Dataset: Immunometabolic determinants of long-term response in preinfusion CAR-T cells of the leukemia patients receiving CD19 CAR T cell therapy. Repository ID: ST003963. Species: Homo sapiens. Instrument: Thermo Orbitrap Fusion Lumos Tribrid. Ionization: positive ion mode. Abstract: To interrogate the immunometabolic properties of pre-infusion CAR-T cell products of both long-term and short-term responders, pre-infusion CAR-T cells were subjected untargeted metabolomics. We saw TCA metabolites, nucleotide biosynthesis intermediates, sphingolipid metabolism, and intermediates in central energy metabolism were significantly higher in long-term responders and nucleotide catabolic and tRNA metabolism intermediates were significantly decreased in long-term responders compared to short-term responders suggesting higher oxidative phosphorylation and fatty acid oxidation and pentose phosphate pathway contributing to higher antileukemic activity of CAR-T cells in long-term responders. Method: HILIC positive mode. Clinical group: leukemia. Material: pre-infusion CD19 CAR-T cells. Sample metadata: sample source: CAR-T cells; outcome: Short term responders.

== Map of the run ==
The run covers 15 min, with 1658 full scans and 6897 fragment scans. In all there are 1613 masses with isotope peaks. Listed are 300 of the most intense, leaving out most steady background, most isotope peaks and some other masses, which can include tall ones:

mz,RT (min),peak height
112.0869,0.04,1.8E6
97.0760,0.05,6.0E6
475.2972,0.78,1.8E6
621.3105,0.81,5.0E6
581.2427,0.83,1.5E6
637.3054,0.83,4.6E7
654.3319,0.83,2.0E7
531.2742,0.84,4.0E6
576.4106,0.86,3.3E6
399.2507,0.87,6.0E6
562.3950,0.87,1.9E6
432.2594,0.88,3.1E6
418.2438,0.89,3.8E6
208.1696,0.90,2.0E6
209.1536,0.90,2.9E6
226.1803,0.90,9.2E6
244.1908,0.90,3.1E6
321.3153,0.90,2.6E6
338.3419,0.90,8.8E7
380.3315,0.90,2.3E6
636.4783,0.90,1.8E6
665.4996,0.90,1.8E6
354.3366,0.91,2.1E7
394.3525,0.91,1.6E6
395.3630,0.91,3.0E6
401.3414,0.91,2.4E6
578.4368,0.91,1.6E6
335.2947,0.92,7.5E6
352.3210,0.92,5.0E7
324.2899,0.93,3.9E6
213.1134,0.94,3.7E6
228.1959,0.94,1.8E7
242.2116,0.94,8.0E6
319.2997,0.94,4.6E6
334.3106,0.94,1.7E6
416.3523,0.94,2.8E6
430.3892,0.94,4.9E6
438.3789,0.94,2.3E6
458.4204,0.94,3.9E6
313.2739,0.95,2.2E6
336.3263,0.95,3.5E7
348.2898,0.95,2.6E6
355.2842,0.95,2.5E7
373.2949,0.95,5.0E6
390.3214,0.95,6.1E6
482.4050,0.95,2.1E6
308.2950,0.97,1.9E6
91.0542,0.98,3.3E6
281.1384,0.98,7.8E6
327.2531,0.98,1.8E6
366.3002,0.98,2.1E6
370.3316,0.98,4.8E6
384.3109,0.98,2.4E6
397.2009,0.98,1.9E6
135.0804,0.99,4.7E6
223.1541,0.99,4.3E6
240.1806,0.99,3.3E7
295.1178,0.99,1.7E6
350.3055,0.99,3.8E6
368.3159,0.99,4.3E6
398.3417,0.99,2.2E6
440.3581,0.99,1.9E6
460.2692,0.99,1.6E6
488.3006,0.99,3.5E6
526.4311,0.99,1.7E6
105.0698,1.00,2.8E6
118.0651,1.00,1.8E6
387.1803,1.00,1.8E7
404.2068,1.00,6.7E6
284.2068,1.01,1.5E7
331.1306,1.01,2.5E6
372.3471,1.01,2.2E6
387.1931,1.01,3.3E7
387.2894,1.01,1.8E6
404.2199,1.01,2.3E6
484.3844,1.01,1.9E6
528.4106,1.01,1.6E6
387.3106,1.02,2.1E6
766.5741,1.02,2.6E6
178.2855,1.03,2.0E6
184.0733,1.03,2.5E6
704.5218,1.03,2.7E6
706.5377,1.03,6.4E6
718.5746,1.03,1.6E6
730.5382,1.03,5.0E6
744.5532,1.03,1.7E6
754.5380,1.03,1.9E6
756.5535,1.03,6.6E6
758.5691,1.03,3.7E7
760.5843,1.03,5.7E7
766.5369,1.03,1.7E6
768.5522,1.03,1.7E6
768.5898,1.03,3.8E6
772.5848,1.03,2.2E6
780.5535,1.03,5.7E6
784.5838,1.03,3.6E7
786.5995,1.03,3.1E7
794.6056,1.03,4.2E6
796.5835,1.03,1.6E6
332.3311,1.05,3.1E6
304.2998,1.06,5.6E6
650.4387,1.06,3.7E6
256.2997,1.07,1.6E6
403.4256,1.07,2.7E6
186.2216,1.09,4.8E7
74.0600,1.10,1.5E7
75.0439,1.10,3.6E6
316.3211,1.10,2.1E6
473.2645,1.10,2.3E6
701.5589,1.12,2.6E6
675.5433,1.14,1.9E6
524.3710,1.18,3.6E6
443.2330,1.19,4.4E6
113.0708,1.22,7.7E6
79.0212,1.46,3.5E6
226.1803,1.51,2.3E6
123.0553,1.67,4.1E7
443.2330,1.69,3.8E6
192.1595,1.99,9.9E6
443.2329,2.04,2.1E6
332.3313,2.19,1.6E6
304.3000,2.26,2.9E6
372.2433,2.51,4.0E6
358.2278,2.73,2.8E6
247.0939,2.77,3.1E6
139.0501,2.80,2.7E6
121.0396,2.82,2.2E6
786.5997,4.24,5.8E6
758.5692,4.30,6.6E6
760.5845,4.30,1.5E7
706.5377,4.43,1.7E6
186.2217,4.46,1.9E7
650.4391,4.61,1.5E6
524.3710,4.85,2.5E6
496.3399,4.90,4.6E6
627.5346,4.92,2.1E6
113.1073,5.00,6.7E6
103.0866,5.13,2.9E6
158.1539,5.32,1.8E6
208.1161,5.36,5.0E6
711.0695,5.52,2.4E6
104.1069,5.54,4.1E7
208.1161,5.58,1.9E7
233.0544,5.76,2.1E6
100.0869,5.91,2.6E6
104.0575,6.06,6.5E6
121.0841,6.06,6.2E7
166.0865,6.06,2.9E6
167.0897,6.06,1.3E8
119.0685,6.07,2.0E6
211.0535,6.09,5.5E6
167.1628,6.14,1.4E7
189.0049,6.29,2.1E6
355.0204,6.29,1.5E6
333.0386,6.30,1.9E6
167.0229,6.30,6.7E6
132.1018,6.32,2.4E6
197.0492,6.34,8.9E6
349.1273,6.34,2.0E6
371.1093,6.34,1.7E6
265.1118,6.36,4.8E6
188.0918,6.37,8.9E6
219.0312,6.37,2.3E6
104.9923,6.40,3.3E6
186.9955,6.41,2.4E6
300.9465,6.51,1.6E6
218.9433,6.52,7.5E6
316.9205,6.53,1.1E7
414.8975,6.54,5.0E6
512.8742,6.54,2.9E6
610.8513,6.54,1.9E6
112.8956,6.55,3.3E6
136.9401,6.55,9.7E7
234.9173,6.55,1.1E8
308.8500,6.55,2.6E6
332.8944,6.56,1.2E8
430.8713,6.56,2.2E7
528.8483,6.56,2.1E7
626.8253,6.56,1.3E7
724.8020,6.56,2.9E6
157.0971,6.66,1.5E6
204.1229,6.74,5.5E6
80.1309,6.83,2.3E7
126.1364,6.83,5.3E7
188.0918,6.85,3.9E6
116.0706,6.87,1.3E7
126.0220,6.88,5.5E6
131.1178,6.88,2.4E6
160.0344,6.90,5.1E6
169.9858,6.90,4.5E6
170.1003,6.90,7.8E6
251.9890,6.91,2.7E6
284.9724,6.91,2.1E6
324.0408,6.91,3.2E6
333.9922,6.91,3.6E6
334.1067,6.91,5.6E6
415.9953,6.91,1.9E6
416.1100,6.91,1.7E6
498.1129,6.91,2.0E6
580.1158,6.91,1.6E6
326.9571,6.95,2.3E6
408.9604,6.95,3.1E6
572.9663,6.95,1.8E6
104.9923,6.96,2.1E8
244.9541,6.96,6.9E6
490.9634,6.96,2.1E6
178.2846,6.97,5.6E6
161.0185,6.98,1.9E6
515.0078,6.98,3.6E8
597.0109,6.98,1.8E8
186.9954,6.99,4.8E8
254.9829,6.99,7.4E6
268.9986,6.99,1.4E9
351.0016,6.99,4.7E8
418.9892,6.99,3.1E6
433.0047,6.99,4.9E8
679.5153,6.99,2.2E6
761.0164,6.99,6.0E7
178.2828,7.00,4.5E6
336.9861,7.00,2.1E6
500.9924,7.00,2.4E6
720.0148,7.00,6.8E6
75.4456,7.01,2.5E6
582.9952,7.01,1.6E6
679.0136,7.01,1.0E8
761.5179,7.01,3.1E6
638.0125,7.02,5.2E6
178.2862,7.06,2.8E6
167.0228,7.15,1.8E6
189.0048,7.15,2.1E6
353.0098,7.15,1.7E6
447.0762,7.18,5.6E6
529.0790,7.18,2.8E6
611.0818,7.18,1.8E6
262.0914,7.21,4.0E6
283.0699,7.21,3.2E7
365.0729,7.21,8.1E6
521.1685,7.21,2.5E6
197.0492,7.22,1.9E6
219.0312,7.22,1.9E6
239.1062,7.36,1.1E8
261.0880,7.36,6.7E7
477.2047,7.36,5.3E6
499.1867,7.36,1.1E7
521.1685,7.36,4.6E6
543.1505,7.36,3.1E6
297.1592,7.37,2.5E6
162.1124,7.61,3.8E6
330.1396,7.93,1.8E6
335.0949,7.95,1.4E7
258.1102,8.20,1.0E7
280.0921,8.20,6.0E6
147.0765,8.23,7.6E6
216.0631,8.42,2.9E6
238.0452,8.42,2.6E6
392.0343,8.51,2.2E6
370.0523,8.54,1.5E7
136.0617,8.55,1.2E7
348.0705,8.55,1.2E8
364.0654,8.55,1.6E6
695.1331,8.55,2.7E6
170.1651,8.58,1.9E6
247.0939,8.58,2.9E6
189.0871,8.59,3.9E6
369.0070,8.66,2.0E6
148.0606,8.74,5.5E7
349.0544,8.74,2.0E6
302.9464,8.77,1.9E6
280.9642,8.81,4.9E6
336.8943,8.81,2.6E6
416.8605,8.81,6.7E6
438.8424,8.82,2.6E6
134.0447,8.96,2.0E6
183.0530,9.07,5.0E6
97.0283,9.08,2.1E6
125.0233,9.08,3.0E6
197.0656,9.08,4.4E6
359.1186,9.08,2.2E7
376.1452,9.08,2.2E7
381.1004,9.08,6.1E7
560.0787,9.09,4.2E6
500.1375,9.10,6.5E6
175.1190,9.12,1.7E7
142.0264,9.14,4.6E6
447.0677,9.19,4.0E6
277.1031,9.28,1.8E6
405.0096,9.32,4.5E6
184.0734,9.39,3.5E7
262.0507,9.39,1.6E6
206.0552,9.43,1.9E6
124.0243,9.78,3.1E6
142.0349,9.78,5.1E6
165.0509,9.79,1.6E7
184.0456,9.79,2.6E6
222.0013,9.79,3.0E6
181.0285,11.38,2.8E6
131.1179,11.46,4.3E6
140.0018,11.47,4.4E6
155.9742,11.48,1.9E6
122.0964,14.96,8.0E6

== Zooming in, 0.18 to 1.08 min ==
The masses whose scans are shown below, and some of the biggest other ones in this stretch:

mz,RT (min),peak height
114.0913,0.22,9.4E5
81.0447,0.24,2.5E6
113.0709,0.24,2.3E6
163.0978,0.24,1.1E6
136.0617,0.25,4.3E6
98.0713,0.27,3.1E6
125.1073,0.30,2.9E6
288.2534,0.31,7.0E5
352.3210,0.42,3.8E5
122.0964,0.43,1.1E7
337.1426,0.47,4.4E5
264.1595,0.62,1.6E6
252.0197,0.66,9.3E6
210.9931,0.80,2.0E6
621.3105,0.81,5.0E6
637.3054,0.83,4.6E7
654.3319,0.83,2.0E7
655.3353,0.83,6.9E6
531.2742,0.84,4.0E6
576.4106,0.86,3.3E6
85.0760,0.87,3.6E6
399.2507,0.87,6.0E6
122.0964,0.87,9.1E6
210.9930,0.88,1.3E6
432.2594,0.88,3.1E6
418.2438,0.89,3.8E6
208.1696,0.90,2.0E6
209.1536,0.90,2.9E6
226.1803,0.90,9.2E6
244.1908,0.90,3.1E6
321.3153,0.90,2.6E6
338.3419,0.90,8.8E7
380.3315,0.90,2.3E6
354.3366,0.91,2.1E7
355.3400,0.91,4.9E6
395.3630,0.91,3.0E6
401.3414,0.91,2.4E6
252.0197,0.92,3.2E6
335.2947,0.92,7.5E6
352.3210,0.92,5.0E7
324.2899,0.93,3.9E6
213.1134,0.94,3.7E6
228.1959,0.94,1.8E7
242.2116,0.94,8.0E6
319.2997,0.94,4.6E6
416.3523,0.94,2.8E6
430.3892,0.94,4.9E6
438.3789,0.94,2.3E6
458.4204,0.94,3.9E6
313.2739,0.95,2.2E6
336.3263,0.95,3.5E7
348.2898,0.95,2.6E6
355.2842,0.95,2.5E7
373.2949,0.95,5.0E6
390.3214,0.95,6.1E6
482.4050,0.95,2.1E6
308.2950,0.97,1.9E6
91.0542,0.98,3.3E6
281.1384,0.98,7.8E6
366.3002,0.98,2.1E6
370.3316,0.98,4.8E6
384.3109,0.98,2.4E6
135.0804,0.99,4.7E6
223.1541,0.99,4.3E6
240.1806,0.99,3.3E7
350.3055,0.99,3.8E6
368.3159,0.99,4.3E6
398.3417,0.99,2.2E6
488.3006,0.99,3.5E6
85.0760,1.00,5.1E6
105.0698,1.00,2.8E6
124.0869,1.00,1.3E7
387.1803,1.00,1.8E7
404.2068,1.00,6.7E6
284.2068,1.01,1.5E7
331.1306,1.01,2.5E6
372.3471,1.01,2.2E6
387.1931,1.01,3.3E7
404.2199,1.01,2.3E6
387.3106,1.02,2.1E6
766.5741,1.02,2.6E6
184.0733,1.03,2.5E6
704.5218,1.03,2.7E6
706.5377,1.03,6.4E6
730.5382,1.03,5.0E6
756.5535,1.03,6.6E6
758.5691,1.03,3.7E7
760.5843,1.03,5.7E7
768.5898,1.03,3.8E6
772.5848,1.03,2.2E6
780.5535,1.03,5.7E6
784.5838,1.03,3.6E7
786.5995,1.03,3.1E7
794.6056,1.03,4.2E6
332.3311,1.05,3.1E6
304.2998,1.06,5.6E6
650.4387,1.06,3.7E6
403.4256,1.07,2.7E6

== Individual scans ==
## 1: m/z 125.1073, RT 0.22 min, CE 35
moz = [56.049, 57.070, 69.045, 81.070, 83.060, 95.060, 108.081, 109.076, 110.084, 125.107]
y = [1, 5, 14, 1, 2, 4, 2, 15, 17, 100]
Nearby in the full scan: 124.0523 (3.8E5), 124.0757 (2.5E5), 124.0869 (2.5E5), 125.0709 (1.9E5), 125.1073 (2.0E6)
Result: Composition C7H13N2+; not identified further.
Annotated peaks:
  56.049 C3H6N+
  57.070 C4H9+
  69.045 C3H5N2+
  81.070 C6H9+
  83.060 C4H7N2+
  95.060 C5H7N2+
  108.081 C7H10N+
  109.076 C6H9N2+
  125.107 precursor

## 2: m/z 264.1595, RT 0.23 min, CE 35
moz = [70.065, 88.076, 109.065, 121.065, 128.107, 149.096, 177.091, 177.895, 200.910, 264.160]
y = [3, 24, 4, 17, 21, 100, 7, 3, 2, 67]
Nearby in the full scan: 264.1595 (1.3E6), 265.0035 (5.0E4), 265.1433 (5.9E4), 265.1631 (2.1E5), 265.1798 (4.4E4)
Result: Composition C15H22NO3+; not identified further. Class: Organooxygen compounds.
Annotated peaks:
  88.076 C4H10NO+
  109.065 C7H9O+
  121.065 C8H9O+
  128.107 C7H14NO+
  149.096 C10H13O+
  177.091 C11H13O2+
  264.160 precursor

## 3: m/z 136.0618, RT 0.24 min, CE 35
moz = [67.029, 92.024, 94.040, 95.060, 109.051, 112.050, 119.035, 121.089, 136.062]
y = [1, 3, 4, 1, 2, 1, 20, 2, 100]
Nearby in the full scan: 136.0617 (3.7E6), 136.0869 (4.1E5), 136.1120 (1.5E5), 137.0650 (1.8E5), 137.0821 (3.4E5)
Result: [M+H]+ of Adenine (C5H5N5); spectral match. c1nc2c(N)ncnc2[nH]1. (Organoheterocyclic compounds > Imidazopyrimidines).
Annotated peaks:
  67.029 C3H3N2+
  92.024 C4H2N3+
  94.040 C4H4N3+
  109.051 C4H5N4+
  119.035 C5H3N4+
  136.062 precursor

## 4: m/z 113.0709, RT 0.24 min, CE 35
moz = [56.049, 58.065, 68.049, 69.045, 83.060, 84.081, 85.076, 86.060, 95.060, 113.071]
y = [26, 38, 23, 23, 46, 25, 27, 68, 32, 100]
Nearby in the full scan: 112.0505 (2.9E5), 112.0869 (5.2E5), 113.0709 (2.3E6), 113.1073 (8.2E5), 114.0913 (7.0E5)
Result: Likely formula C5H8N2O ([M+H]+, ion C5H9N2O+).
Annotated peaks:
  56.049 C3H6N+
  58.065 C3H8N+
  68.049 C4H6N+
  69.045 C3H5N2+
  83.060 C4H7N2+
  85.076 C4H9N2+
  86.060 C4H8NO+
  95.060 C5H7N2+
  113.071 precursor

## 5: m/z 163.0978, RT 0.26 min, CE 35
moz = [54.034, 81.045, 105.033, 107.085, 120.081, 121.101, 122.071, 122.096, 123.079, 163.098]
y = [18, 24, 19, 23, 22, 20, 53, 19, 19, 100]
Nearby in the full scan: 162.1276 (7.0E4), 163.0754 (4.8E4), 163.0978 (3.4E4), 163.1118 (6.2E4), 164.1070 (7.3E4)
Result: Composition C8H11N4+; not identified further.
Annotated peaks:
  54.034 C3H4N+
  81.045 C4H5N2+
  122.071 C6H8N3+
  123.079 C6H9N3+•
  163.098 precursor

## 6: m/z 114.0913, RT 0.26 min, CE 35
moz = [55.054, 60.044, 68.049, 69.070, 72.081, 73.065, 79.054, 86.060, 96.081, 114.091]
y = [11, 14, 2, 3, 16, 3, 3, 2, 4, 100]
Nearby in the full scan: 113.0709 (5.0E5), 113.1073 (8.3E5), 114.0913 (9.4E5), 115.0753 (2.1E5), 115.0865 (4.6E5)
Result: Composition C6H12NO+; not identified further.
Annotated peaks:
  55.054 C4H7+
  60.044 C2H6NO+
  68.049 C4H6N+
  69.070 C5H9+
  72.081 C4H10N+
  73.065 C4H9O+
  79.054 C6H7+
  86.060 C4H8NO+
  96.081 C6H10N+
  114.091 precursor

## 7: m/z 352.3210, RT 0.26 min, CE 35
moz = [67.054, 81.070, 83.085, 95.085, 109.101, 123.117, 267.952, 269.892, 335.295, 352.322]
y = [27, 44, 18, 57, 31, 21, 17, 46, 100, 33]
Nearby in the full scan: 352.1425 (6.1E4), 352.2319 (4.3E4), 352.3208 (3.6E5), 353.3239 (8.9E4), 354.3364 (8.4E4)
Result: Composition C22H42NO2+; not identified further.
Annotated peaks:
  67.054 C5H7+
  81.070 C6H9+
  83.085 C6H11+
  95.085 C7H11+
  109.101 C8H13+
  123.117 C9H15+
  335.295 C22H39O2+
  352.322 precursor

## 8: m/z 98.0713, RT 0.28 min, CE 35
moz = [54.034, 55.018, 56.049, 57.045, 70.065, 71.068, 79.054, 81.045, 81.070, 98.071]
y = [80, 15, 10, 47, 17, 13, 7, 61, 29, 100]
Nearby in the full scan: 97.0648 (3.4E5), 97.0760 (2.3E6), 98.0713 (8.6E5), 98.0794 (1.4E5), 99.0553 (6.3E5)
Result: Neutral losses: NH3 to 81.045. Tentative formulas, best first: C4H8N3+ 0.94. Top candidate: [M+H]+ of C4H7N3. If C4H8N3+: fragments: 81.045 C4H5N2+, 57.045 C2H5N2+, 56.049 C3H6N+, 54.034 C3H4N+. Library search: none.

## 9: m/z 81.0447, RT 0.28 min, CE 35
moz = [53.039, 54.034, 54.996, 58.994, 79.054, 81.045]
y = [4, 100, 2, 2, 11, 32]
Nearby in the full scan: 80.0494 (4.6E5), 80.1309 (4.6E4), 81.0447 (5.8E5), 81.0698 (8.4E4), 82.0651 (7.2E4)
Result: Likely formula C4H4N2 ([M+H]+, ion C4H5N2+).
Structure candidates, most likely first:
  Pyrimidine, c1cncnc1 as [M+H]+ (0.15)
  1H-imidazol-5-ylmethanol, OCc1cnc[nH]1 as [M+H-H2O]+ (0.07)
  Pyrazine, c1cnccn1 as [M+H]+ (0.03)
  none of these (0.75)
Annotated peaks:
  54.034 C3H4N+
  81.045 precursor

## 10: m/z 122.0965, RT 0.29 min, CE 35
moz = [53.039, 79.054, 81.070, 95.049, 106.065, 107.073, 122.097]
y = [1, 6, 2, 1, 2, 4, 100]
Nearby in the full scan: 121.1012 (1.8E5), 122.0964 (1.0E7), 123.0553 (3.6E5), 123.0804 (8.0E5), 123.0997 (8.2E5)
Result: Composition C8H12N+; not identified further. Class: Pyridines and derivatives.
Annotated peaks:
  53.039 C4H5+
  79.054 C6H7+
  81.070 C6H9+
  106.065 C7H8N+
  107.073 C7H9N+•
  122.097 precursor

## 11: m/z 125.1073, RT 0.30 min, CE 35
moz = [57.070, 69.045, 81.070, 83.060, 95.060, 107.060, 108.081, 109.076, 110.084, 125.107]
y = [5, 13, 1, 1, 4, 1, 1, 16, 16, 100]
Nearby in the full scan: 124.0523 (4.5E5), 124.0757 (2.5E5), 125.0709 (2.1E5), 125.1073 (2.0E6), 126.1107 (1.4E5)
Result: Composition C7H13N2+; not identified further.
Annotated peaks:
  57.070 C4H9+
  69.045 C3H5N2+
  81.070 C6H9+
  83.060 C4H7N2+
  95.060 C5H7N2+
  108.081 C7H10N+
  109.076 C6H9N2+
  125.107 precursor

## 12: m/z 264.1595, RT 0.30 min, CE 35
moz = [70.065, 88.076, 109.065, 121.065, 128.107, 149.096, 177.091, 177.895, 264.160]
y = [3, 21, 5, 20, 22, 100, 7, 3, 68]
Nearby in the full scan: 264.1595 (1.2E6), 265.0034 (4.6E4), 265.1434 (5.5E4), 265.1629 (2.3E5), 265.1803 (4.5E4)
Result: Composition C15H22NO3+; not identified further. Class: Organooxygen compounds.
Annotated peaks:
  88.076 C4H10NO+
  109.065 C7H9O+
  121.065 C8H9O+
  128.107 C7H14NO+
  149.096 C10H13O+
  177.091 C11H13O2+
  264.160 precursor

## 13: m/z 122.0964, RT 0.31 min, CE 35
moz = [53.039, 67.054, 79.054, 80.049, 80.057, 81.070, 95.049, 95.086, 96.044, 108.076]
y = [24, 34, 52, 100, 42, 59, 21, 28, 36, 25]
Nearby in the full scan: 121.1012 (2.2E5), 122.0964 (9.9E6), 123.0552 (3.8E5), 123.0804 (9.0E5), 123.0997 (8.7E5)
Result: Composition C8H12N+; not identified further.
Annotated peaks:
  53.039 C4H5+
  67.054 C5H7+
  79.054 C6H7+
  80.049 C5H6N+
  81.070 C6H9+
  95.086 C7H11+

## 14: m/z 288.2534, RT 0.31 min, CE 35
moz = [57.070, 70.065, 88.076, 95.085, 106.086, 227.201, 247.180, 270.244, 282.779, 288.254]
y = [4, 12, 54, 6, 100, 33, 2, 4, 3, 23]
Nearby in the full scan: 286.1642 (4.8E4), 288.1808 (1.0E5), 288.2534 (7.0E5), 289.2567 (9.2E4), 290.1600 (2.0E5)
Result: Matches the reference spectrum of Lauryl diethanolamide. Formula C16H33NO3, ion [M+H]+, structure CCCCCCCCCCCC(=O)N(CCO)CCO. Branching and double-bond position are not determined by this spectrum. Compound class: Lipids and lipid-like molecules / Fatty Acyls.
Annotated peaks:
  57.070 C4H9+
  70.065 C4H8N+
  88.076 C4H10NO+
  95.085 C7H11+
  106.086 C4H12NO2+
  227.201 C14H27O2+
  288.254 precursor

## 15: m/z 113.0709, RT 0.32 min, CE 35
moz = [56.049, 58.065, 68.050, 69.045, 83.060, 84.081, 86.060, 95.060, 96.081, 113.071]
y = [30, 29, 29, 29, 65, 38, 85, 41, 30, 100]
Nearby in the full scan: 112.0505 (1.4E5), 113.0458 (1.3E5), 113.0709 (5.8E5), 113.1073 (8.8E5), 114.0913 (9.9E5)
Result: Composition C5H9N2O+; not identified further.
Structure candidates for C5H8N2O [M+H]+, most likely first:
  morpholine-4-carbonitrile, N#CN1CCOCC1 (0.05)
  OCCn1ccnc1 (0.05)
  none of these (0.90)
Annotated peaks:
  56.049 C3H6N+
  58.065 C3H8N+
  68.050 C4H6N+
  69.045 C3H5N2+
  83.060 C4H7N2+
  86.060 C4H8NO+
  95.060 C5H7N2+
  113.071 precursor

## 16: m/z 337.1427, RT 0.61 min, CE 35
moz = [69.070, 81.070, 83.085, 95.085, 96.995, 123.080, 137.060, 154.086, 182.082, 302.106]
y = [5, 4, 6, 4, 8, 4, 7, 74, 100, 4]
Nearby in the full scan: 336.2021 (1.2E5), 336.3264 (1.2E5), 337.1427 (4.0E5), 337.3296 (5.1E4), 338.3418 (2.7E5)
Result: Tentative composition C13H25N2O6S+.
Annotated peaks:
  69.070 C5H9+
  81.070 C6H9+
  83.085 C6H11+
  96.995 CH5O3S+
  137.060 C8H9O2+
  154.086 C8H12NO2+
  182.082 C9H12NO3+
  302.106 C13H20NO5S+

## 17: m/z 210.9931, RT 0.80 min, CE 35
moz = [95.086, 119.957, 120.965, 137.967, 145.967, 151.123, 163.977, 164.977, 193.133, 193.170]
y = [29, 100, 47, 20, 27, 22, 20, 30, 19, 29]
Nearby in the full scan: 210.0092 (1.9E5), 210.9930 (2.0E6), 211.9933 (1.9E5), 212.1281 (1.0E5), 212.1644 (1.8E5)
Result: Reads as inorganic or metal-containing ion.

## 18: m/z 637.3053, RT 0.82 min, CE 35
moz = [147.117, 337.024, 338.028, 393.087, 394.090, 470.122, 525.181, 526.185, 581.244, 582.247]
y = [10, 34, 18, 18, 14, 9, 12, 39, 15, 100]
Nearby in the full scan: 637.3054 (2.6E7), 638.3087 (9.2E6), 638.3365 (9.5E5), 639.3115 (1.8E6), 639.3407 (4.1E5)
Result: Tentative composition C33H51O8P2+.

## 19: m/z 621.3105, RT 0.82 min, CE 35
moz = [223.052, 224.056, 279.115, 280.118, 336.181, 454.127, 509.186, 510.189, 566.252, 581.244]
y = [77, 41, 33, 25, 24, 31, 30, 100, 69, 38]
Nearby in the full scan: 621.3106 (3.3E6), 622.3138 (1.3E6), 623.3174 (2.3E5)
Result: Likely formula C33H50O7P2 ([M+H]+, ion C33H51O7P2+).

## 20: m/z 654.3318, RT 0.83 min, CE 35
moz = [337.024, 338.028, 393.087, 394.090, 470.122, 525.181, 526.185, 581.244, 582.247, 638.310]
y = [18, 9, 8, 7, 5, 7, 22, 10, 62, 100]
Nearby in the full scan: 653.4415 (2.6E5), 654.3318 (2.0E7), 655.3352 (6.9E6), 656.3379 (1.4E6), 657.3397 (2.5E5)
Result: Tentative composition C33H54NO8P2+.

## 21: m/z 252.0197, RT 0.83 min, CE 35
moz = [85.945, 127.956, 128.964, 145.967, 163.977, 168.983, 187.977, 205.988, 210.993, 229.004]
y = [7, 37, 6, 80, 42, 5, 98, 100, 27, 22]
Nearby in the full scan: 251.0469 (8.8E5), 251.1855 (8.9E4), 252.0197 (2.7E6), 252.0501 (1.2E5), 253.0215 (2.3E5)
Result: Reads as inorganic or metal-containing ion.

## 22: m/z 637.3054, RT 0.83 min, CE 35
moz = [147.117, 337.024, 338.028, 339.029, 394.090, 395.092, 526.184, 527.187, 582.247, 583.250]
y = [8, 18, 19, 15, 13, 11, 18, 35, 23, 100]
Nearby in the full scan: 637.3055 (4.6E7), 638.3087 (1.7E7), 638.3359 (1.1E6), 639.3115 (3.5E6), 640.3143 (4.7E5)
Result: Tentative composition C33H51O8P2+. Another ion of the same compound would help confirm this. Much of the strong signal is not assigned to this ion.

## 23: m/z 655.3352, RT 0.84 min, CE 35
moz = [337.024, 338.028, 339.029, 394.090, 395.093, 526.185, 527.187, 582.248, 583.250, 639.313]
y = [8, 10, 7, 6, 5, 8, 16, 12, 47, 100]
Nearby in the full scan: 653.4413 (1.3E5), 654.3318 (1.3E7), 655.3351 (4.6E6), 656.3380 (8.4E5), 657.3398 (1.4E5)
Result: Tentative composition C33H54NO8P2+. The selected precursor is its M+1 isotope peak.

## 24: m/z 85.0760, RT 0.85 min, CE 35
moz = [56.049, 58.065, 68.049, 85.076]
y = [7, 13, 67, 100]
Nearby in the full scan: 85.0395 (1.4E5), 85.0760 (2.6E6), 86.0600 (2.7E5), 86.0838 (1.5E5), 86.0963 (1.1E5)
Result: Likely formula C4H8N2 ([M+H]+, ion C4H9N2+).
Structure candidates for C4H8N2 [M+H]+, most likely first:
  4-aminobutanenitrile, N#CCCCN (0.09)
  2-methylpropane-1,3-diimine, CC(C=N)C=N (0.04)
  none of these (0.87)
Annotated peaks:
  56.049 C3H6N+
  58.065 C3H8N+
  68.049 C4H6N+
  85.076 precursor

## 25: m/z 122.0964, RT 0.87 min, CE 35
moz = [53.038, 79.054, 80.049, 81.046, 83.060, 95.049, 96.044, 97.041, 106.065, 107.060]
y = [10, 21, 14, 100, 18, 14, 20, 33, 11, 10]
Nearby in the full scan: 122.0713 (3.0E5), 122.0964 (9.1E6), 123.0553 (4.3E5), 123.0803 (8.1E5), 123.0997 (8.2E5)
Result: Composition C8H12N+; not identified further. A better scan would help confirm this. Much of the strong signal is not assigned to this ion.

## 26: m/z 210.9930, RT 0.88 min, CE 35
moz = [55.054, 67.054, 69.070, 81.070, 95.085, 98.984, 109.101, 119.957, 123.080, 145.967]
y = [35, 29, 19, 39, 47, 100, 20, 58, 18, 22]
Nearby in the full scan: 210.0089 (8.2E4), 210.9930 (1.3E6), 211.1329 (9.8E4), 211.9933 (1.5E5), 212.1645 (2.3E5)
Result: Reads as inorganic or metal-containing ion. A better scan would help confirm this.

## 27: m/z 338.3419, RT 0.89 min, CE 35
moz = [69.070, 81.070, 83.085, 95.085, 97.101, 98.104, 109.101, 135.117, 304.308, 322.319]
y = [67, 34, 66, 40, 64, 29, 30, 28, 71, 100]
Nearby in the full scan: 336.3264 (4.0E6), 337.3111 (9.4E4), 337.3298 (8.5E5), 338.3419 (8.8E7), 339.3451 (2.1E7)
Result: Tentatively the lipid FA 22:1 amide (C22H43NO, [M+H]+).
Annotated peaks:
  69.070 C5H9+
  81.070 C6H9+
  83.085 C6H11+
  95.085 C7H11+
  97.101 C7H13+
  109.101 C8H13+
  135.117 C10H15+

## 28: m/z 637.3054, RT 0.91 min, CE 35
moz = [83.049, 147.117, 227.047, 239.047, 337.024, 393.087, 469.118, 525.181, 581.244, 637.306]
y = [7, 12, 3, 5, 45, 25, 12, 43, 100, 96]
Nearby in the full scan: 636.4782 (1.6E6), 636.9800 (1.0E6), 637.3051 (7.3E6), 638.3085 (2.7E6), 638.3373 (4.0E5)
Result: [M+H]+ of C33H50O8P2; a weak lead is CC(C)(C)c1ccc(OP2(=O)OCC3(CO2)COP(=O)(Oc2ccc(C(C)(C)C)cc2C(C)(C)C)OC3)c(C(C)(C)C)c1 or something close to it. Class: Organic phosphoric acids and derivatives.
Structure candidates for C33H50O8P2 [M+H]+, most likely first:
  CC(C)(C)c1ccc(OP2(=O)OCC3(CO2)COP(=O)(Oc2ccc(C(C)(C)C)cc2C(C)(C)C)OC3)c(C(C)(C)C)c1 (0.38)
  none of these (0.62)
Annotated peaks:
  83.049 C5H7O+
  147.117 C11H15+
  239.047 C11H12O4P+
  337.024 C11H15O8P2+
  393.087 C15H23O8P2+
  469.118 C21H27O8P2+
  525.181 C25H35O8P2+
  581.244 C29H43O8P2+
  637.306 precursor

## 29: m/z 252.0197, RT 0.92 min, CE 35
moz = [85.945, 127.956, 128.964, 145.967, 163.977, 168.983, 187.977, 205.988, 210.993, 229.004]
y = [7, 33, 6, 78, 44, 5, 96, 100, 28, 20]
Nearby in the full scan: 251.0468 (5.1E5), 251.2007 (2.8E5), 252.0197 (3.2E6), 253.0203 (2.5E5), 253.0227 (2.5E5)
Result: Reads as inorganic or metal-containing ion.

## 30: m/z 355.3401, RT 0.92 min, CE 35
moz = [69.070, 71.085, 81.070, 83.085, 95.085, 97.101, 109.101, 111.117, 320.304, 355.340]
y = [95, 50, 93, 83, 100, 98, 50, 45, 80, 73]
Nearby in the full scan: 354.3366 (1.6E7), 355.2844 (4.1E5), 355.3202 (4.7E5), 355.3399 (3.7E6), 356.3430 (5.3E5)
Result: Composition C22H44NO2+; not identified further. The selected precursor is its M+1 isotope peak.

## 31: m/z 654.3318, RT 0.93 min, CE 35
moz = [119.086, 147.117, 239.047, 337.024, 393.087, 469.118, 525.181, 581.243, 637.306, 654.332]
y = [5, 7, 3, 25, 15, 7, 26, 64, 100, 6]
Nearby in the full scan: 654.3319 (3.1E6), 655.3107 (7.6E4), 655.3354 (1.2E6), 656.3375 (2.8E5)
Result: Appears at about the same time as scan 28, and together they fit one molecule, C33H50O8P2, as [M+H]+ there and [M+NH4]+ here. The ion is then C33H54NO8P2+.
Structure candidates for C33H50O8P2 [M+NH4]+, most likely first:
  CC(C)(C)c1ccc(OP2(=O)OCC3(CO2)COP(=O)(Oc2ccc(C(C)(C)C)cc2C(C)(C)C)OC3)c(C(C)(C)C)c1 (0.44)
  none of these (0.56)
Annotated peaks:
  119.086 C9H11+
  147.117 C11H15+
  337.024 C11H15O8P2+
  393.087 C15H23O8P2+
  469.118 C21H27O8P2+
  525.181 C25H35O8P2+
  581.243 C29H43O8P2+
  637.306 C33H51O8P2+
  654.332 precursor

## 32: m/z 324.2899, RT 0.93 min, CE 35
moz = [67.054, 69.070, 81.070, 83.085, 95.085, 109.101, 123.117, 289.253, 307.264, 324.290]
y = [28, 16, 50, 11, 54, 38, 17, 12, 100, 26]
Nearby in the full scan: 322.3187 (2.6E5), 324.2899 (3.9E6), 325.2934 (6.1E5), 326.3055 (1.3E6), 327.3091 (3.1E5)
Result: Likely formula C20H34O2 ([M+NH4]+, ion C20H38NO2+).
Annotated peaks:
  67.054 C5H7+
  69.070 C5H9+
  81.070 C6H9+
  83.085 C6H11+
  95.085 C7H11+
  109.101 C8H13+
  123.117 C9H15+
  289.253 C20H33O+
  307.264 C20H35O2+
  324.290 precursor

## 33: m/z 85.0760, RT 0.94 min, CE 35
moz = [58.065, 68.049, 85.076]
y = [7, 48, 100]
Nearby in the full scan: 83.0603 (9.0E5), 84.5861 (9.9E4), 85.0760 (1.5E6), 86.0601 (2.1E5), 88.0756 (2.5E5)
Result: Likely formula C4H8N2 ([M+H]+, ion C4H9N2+).
Structure candidates for C4H8N2 [M+H]+, most likely first:
  4-aminobutanenitrile, N#CCCCN (0.17)
  3,4-dihydro-2H-pyrrol-5-amine, NC1=NCCC1 (0.04)
  none of these (0.79)
Annotated peaks:
  58.065 C3H8N+
  68.049 C4H6N+
  85.076 precursor

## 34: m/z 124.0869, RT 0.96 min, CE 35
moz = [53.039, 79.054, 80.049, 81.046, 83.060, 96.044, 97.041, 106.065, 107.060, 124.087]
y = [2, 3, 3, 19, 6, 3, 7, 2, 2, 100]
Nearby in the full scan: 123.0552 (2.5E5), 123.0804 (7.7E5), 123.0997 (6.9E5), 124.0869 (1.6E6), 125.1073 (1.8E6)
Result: Composition C6H10N3+; not identified further.

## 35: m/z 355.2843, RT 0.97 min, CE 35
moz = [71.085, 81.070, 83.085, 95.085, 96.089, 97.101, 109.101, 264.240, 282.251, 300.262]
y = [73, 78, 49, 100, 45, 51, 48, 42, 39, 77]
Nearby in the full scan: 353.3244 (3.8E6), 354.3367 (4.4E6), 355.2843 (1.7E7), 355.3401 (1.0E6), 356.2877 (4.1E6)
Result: Tentative composition C21H39O4+.
Annotated peaks:
  71.085 C5H11+
  81.070 C6H9+
  83.085 C6H11+
  95.085 C7H11+
  97.101 C7H13+
  109.101 C8H13+

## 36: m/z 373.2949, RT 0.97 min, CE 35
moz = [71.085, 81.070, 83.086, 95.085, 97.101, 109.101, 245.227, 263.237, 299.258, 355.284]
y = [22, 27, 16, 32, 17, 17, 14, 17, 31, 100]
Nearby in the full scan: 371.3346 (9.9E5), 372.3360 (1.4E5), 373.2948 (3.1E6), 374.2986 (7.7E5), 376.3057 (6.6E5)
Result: Tentatively the lipid MG 18:1;O (C21H40O5, [M+H]+).
Annotated peaks:
  71.085 C5H11+
  81.070 C6H9+
  83.086 C6H11+
  95.085 C7H11+
  97.101 C7H13+
  109.101 C8H13+
  245.227 C18H29+
  263.237 C18H31O+
  299.258 C18H35O3+
  355.284 C21H39O4+

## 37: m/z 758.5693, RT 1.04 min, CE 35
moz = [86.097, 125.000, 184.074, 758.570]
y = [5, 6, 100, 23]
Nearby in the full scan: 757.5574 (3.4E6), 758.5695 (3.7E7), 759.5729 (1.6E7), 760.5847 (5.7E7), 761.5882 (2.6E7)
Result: Lipid PC 34:2 (C42H80NO8P, [M+H]+); chains and positions are not fixed.
Annotated peaks:
  86.097 C5H12N+
  125.000 C2H6O4P+
  184.074 C5H15NO4P+
  758.570 precursor

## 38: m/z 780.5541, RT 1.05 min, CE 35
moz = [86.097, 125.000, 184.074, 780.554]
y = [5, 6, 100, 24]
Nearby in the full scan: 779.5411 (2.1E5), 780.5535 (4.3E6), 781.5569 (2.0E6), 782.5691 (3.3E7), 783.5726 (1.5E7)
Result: Comes out with scan 37, and together they fit one molecule, C42H80NO8P, as [M+H]+ there and [M+Na]+ here. So this ion is probably C42H80NNaO8P+.
Annotated peaks:
  86.097 C5H12N+
  780.554 precursor

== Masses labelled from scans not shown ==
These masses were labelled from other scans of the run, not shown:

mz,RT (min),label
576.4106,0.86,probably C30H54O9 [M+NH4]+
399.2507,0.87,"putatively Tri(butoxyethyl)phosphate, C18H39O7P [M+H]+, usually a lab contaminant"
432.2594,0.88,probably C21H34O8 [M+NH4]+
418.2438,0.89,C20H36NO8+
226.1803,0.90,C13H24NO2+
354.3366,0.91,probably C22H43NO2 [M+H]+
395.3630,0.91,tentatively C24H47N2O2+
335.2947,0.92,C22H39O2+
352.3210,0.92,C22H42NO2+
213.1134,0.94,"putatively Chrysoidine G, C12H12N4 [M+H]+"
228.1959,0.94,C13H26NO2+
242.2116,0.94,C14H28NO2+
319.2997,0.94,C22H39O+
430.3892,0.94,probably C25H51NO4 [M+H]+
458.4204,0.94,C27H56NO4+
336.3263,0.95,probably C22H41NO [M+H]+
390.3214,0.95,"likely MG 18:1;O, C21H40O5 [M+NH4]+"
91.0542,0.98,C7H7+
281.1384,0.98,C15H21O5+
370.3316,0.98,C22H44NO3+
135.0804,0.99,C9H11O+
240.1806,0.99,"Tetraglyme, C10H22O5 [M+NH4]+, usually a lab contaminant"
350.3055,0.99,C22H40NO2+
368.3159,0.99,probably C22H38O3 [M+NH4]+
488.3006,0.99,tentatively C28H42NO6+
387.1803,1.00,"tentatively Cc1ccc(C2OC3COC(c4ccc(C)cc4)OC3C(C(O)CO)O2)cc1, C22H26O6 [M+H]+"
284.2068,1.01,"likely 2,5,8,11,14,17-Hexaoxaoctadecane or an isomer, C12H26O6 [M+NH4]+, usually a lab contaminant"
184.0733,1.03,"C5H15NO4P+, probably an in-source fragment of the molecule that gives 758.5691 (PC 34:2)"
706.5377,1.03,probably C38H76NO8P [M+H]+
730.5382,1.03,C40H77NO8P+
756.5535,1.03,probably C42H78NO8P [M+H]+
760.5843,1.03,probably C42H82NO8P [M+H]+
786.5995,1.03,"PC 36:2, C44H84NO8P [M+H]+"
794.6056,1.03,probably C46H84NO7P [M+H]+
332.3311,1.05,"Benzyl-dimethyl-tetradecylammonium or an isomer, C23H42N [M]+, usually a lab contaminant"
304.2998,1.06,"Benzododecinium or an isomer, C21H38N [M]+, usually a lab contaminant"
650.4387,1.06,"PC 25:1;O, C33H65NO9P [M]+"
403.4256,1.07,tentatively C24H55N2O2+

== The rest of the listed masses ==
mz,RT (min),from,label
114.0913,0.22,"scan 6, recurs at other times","C6H12NO+ (perhaps background, or a peak's tail)"
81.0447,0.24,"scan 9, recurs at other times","probably C4H4N2 [M+H]+ (perhaps background, or a peak's tail)"
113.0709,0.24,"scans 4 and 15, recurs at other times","probably C5H8N2O [M+H]+ (perhaps background, or a peak's tail)"
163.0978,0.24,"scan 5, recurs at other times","C8H11N4+ (perhaps background, or a peak's tail)"
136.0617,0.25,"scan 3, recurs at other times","putatively Adenine, C5H5N5 [M+H]+ (perhaps background, or a peak's tail)"
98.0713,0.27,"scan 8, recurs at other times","not assigned (perhaps background, or a peak's tail)"
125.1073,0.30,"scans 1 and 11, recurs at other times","C7H13N2+ (perhaps background, or a peak's tail)"
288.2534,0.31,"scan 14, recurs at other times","putatively Lauryl diethanolamide or an isomer, C16H33NO3 [M+H]+, usually a lab contaminant (perhaps background, or a peak's tail)"
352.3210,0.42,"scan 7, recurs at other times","C22H42NO2+ (perhaps background, or a peak's tail)"
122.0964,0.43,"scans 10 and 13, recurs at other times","C8H12N+ (perhaps background, or a peak's tail)"
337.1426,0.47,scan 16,tentatively C13H25N2O6S+
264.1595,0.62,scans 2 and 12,C15H22NO3+
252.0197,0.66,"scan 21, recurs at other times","probably an inorganic or metal-containing ion (perhaps background, or a peak's tail)"
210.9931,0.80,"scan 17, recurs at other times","probably an inorganic or metal-containing ion (perhaps background, or a peak's tail)"
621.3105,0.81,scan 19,probably C33H50O7P2 [M+H]+
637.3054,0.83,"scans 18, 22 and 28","tentatively CC(C)(C)c1ccc(OP2(=O)OCC3(CO2)COP(=O)(Oc2ccc(C(C)(C)C)cc2C(C)(C)C)OC3)c(C(C)(C)C)c1 or an isomer, C33H50O8P2 [M+H]+, usually a lab contaminant"
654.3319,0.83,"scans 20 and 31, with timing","probably [M+NH4]+ of the molecule that gives 637.3054 (C33H50O8P2), usually a lab contaminant"
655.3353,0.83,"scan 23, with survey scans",probably an isotope peak of 654.3319
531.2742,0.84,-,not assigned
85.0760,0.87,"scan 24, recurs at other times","probably C4H8N2 [M+H]+ (perhaps background, or a peak's tail)"
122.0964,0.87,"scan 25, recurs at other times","probably C8H12N+ (the spectrum may be mixed) (perhaps background, or a peak's tail)"
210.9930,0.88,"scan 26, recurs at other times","probably an inorganic or metal-containing ion (perhaps background, or a peak's tail)"
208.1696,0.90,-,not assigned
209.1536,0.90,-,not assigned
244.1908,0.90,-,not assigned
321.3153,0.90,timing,"probably [M+H-NH3]+ of the molecule that gives 338.3419 (tentatively FA 22:1 amide), usually a lab contaminant"
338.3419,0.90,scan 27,"tentatively FA 22:1 amide, C22H43NO [M+H]+, usually a lab contaminant"
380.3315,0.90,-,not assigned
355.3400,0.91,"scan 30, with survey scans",probably an isotope peak of 354.3366
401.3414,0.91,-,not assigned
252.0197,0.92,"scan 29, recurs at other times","probably an inorganic or metal-containing ion (perhaps background, or a peak's tail)"
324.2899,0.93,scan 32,probably C20H34O2 [M+NH4]+
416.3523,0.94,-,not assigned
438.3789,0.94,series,"probably a PEG-type polymer or detergent, one of a series 44.026 Da apart in neutral mass"
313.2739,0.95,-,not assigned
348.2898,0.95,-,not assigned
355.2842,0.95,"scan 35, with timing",probably [M+H-H2O]+ of the molecule that gives 390.3214 (likely MG 18:1;O)
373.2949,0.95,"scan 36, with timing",probably [M+H]+ of the molecule that gives 390.3214 (likely MG 18:1;O)
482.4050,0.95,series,"probably a PEG-type polymer or detergent, one of a series 44.026 Da apart in neutral mass"
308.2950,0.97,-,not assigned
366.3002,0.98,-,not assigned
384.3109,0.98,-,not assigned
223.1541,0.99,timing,"probably [M+H]+ of the molecule that gives 240.1806 (Tetraglyme), usually a lab contaminant"
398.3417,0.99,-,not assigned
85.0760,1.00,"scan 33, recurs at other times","probably C4H8N2 [M+H]+ (perhaps background, or a peak's tail)"
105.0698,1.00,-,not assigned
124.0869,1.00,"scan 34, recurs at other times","probably C6H10N3+ (perhaps background, or a peak's tail)"
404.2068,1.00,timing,probably [M+NH4]+ of the molecule that gives 387.1803 (C22H26O6)
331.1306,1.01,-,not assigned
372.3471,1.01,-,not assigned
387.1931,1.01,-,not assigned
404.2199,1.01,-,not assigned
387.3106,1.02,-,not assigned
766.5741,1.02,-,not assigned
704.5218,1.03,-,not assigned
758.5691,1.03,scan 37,"PC 34:2, C42H80NO8P [M+H]+"
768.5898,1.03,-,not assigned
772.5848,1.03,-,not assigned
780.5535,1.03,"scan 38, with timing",probably [M+Na]+ of the molecule that gives 758.5691 (PC 34:2)
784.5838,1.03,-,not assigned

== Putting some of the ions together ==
- At 0.83 min, 2 masses probably come from one molecule, tentatively CC(C)(C)c1ccc(OP2(=O)OCC3(CO2)COP(=O)(Oc2ccc(C(C)(C)C)cc2C(C)(C)C)OC3)c(C(C)(C)C)c1 or an isomer (C33H50O8P2), usually a lab contaminant: 637.3054 [M+H]+ and 654.3319 [M+NH4]+.
- At 0.90 min, 2 masses probably come from one molecule, tentatively FA 22:1 amide (C22H43NO), usually a lab contaminant: 338.3419 [M+H]+ and 321.3153 [M+H-NH3]+.
- At 0.95 min, 3 masses probably come from one molecule, likely MG 18:1;O (C21H40O5): 390.3214 [M+NH4]+, 373.2949 [M+H]+ and 355.2842 [M+H-H2O]+.
- At 0.99 min, 2 masses probably come from one molecule, Tetraglyme (C10H22O5), usually a lab contaminant: 240.1806 [M+NH4]+ and 223.1541 [M+H]+.
- At 1.00 min, 2 masses probably come from one molecule, tentatively Cc1ccc(C2OC3COC(c4ccc(C)cc4)OC3C(C(O)CO)O2)cc1 (C22H26O6): 387.1803 [M+H]+ and 404.2068 [M+NH4]+.
- At 1.03 min, 3 masses probably come from one molecule, PC 34:2 (C42H80NO8P): 758.5691 [M+H]+, 780.5535 [M+Na]+ and 184.0733 fragment.